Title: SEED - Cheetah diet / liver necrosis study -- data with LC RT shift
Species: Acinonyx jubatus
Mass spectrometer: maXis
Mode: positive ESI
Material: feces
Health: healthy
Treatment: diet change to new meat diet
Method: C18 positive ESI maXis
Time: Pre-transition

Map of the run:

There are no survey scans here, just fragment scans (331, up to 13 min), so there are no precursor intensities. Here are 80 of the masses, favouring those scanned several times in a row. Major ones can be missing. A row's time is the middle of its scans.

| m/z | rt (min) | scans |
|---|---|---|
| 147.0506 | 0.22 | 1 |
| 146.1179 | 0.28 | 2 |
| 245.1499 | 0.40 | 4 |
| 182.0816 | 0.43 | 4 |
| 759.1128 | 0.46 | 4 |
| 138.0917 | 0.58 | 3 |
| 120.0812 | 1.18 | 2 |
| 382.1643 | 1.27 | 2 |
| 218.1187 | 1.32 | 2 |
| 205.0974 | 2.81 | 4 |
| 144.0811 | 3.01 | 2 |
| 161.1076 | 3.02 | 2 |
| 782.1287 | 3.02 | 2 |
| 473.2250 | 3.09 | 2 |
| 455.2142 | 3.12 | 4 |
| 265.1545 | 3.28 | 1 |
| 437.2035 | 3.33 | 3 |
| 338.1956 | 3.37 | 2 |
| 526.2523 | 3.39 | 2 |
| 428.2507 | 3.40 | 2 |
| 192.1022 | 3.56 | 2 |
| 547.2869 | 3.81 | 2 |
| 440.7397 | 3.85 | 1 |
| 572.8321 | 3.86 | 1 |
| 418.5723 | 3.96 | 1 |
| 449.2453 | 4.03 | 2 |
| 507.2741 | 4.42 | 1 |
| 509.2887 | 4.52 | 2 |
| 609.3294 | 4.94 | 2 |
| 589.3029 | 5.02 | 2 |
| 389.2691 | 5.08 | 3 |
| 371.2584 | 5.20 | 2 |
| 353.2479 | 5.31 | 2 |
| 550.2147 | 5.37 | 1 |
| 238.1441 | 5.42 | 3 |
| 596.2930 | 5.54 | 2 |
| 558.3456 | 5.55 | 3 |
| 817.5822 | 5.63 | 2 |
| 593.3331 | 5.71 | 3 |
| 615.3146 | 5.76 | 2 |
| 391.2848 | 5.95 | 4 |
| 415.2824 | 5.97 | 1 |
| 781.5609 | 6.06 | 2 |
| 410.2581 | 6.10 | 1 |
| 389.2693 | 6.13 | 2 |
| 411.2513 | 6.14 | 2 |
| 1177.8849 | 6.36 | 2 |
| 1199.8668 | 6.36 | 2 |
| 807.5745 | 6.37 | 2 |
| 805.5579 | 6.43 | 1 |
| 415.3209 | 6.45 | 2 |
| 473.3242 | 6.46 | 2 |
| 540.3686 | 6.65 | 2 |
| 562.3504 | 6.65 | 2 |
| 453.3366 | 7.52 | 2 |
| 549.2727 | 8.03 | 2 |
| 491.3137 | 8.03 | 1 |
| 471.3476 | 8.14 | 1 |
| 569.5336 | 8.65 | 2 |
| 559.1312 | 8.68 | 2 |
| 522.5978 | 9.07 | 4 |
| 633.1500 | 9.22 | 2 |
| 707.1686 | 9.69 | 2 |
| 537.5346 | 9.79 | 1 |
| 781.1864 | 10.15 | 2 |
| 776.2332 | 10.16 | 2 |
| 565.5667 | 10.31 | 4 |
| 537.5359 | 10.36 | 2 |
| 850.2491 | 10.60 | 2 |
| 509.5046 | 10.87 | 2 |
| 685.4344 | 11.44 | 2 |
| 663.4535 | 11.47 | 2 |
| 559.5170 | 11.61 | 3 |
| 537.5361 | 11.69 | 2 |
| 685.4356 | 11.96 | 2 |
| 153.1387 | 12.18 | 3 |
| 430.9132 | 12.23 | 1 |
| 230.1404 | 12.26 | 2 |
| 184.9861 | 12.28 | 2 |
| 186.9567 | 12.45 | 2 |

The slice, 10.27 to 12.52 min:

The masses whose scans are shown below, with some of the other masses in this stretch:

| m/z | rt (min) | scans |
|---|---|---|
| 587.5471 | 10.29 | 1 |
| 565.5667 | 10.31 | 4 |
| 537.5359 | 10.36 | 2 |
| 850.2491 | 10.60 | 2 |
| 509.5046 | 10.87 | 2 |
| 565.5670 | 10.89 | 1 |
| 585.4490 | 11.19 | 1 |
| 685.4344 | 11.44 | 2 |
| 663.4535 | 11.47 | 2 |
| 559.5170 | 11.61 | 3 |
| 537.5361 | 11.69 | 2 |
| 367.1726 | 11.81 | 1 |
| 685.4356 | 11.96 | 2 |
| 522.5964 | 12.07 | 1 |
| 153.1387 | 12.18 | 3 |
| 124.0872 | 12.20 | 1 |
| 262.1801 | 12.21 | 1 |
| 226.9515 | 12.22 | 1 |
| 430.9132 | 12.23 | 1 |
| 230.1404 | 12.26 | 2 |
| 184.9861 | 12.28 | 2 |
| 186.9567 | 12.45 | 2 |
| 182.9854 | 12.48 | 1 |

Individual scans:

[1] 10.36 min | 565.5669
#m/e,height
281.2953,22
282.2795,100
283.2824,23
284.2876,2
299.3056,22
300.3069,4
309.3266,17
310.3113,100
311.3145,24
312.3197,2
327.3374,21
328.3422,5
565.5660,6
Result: [M+H]+ of C36H72N2O2; probably N-[2-(hexadecanoylamino)ethyl]octadecanamide, CCCCCCCCCCCCCCCCCC(=O)NCCNC(=O)CCCCCCCCCCCCCCC or a near isomer. (p = 0.73).
Assigned peaks:
  m/z 565.5660 C36H73N2O2+ precursor
  m/z 327.3374 C20H43N2O+
  m/z 310.3113 C20H40NO+
  m/z 309.3266 C20H41N2+
  m/z 299.3056 C18H39N2O+
  m/z 282.2795 C18H36NO+
  m/z 281.2953 C18H37N2+

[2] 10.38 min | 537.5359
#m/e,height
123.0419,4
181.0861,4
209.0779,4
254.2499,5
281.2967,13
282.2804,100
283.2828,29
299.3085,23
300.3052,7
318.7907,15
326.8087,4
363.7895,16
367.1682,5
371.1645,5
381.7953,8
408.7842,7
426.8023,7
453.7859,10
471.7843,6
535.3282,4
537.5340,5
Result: Tentatively N-[2-(hexadecanoylamino)ethyl]hexadecanamide, CCCCCCCCCCCCCCCC(=O)NCCNC(=O)CCCCCCCCCCCCCCC or a related isomer (C34H68N2O2, [M+H]+). (p = 0.64).
Assigned peaks:
  m/z 537.5340 C34H69N2O2+ precursor
  m/z 282.2804 C18H36NO+
  m/z 281.2967 C18H37N2+

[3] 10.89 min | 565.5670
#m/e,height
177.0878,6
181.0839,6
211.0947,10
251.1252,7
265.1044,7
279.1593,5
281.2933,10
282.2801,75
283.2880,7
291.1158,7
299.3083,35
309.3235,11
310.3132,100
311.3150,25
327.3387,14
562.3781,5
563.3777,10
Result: The ion is C36H73N2O2+. This scan alone may not settle the call.

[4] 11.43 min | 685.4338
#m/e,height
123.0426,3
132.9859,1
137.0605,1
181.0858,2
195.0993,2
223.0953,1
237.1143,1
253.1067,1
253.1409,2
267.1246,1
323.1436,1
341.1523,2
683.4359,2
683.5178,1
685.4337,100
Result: Tentative composition C42H63NaO4P+. This scan alone may not settle the call.

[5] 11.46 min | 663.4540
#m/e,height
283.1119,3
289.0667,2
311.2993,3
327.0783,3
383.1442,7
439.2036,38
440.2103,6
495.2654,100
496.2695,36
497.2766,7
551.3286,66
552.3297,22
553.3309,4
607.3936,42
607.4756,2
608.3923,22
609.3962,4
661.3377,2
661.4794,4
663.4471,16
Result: Tris(2,4-di-tert-butylphenyl)phosphate, C42H63O4P, [M+H]+, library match (level 2). SMILES CC(C)(C)c1ccc(OP(=O)(Oc2ccc(C(C)(C)C)cc2C(C)(C)C)Oc2ccc(C(C)(C)C)cc2C(C)(C)C)c(C(C)(C)C)c1.
Assigned peaks:
  m/z 663.4471 C42H64O4P+ precursor
  m/z 607.3936 C38H56O4P+ (loss of C4H8)
  m/z 551.3286 C34H48O4P+ (loss of C8H16)
  m/z 495.2654 C30H40O4P+ (loss of C12H24)
  m/z 439.2036 C26H32O4P+
  m/z 327.0783 C18H16O4P+

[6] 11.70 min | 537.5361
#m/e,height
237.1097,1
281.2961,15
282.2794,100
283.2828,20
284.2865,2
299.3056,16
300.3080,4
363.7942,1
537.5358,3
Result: Tentatively N-[2-(hexadecanoylamino)ethyl]hexadecanamide, CCCCCCCCCCCCCCCC(=O)NCCNC(=O)CCCCCCCCCCCCCCC or a related isomer (C34H68N2O2, [M+H]+). (p = 0.68). Class: Fatty Acyls.
Assigned peaks:
  m/z 537.5358 C34H69N2O2+ precursor
  m/z 299.3056 C18H39N2O+
  m/z 282.2794 C18H36NO+
  m/z 281.2961 C18H37N2+

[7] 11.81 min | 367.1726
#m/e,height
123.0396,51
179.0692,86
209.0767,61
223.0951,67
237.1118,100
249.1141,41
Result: C17H28NaO7+; most likely C17H28O7 as [M+Na]+. No structure assigned. This scan alone may not settle the call. (p = 0.77).
Assigned peaks:
  m/z 237.1118 C13H17O4+
  m/z 223.0951 C10H16NaO4+ (loss of C7H12O3)
  m/z 179.0692 C8H12NaO3+ (loss of C9H16O4)

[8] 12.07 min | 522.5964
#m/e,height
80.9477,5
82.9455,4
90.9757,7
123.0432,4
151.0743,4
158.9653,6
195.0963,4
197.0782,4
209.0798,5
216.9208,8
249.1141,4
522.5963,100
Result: Tentative composition C36H76N+.

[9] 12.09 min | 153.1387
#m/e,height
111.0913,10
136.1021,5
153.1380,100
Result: The ion is C9H17N2+. This scan alone may not settle the call. (p = 0.97).
Assigned peaks:
  m/z 153.1380 C9H17N2+ precursor
  m/z 111.0913 C6H11N2+ (loss of C3H6)

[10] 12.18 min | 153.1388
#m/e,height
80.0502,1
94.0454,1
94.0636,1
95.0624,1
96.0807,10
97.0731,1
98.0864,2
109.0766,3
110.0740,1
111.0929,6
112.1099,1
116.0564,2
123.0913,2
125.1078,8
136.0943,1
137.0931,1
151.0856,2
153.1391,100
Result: The ion is C9H17N2+. This scan alone may not settle the call. (p = 0.98).
Assigned peaks:
  m/z 153.1391 C9H17N2+ precursor
  m/z 125.1078 C7H13N2+ (loss of C2H4)
  m/z 123.0913 C7H11N2+ (loss of C2H6)
  m/z 109.0766 C6H9N2+ (loss of C3H8)
  m/z 96.0807 C6H10N+ (loss of C3H7N)
  m/z 80.0502 C5H6N+ (loss of C4H11N)

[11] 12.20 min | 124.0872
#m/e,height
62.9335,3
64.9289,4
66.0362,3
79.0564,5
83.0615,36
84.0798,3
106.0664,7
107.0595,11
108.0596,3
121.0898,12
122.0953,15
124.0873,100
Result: The ion is C6H10N3+. This scan alone may not settle the call.

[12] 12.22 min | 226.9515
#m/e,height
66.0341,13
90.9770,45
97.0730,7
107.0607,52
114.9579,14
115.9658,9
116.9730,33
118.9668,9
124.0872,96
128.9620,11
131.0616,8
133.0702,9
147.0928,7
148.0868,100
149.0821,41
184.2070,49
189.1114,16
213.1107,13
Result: Likely salt cluster ion. This scan alone may not settle the call. (p = 0.78)

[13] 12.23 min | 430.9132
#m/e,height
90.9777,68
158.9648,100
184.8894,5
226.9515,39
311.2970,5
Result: Likely salt cluster ion. (p = 0.80)

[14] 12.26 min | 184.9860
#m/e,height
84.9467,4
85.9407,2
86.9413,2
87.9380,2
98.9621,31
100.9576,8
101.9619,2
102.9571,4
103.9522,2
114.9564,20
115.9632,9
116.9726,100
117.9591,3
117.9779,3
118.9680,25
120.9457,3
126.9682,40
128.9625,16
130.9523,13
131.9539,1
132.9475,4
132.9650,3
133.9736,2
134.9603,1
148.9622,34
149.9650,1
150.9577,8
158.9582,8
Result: Likely inorganic or metal-containing ion. (p = 0.80)

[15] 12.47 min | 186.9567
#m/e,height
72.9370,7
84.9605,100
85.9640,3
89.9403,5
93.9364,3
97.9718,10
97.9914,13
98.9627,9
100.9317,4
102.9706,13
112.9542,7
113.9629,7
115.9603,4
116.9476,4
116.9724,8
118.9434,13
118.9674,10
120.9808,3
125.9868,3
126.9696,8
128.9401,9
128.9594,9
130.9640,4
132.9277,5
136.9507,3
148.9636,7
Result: Likely inorganic or metal-containing ion. (p = 0.80)

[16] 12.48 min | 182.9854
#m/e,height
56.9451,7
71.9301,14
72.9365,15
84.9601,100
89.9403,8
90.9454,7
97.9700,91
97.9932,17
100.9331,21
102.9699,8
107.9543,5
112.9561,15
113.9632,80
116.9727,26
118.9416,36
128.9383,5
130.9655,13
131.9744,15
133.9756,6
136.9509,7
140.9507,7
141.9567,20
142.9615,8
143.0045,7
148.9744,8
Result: Likely inorganic or metal-containing ion. (p = 0.80)

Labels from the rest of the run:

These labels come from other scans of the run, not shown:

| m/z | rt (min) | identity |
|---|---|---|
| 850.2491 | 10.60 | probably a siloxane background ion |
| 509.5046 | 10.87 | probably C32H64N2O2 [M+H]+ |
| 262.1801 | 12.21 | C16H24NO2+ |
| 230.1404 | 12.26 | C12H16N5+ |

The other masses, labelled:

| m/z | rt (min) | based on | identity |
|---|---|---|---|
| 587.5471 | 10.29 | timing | probably [M+Na]+ of the molecule that gives 565.5667 (likely N-[2-(hexadecanoylamino)ethyl]octadecanamide or an isomer), usually a lab contaminant |
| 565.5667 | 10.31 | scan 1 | likely N-[2-(hexadecanoylamino)ethyl]octadecanamide or an isomer, C36H72N2O2 [M+H]+, usually a lab contaminant |
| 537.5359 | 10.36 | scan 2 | tentatively N-[2-(hexadecanoylamino)ethyl]hexadecanamide or an isomer, C34H68N2O2 [M+H]+, usually a lab contaminant |
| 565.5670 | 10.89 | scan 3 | probably C36H73N2O2+ |
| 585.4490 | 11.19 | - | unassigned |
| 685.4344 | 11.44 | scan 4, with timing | probably [M+Na]+ of the molecule that gives 663.4535 (putatively Tris(2,4-di-tert-butylphenyl)phosphate), usually a lab contaminant |
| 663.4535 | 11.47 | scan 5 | putatively Tris(2,4-di-tert-butylphenyl)phosphate, C42H63O4P [M+H]+, usually a lab contaminant |
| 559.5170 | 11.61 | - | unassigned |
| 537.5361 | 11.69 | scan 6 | tentatively N-[2-(hexadecanoylamino)ethyl]hexadecanamide or an isomer, C34H68N2O2 [M+H]+, usually a lab contaminant |
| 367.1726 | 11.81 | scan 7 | probably C17H28O7 [M+Na]+ |
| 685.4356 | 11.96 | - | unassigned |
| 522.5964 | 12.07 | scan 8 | tentatively C36H76N+ |
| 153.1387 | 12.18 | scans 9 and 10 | probably C9H17N2+ |
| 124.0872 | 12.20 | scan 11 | probably C6H10N3+ |
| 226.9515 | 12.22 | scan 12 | probably a salt cluster ion |
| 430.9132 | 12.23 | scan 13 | probably a salt cluster ion |
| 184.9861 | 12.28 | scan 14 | probably an inorganic or metal-containing ion |
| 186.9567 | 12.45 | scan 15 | probably an inorganic or metal-containing ion |
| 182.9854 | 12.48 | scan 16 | probably an inorganic or metal-containing ion |

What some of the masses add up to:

- At 10.31 min, 2 masses probably come from one molecule, likely N-[2-(hexadecanoylamino)ethyl]octadecanamide or an isomer (C36H72N2O2), usually a lab contaminant: 565.5667 [M+H]+ and 587.5471 [M+Na]+.
- At 11.47 min, 2 masses probably come from one molecule, putatively Tris(2,4-di-tert-butylphenyl)phosphate (C42H63O4P), usually a lab contaminant: 663.4535 [M+H]+ and 685.4344 [M+Na]+.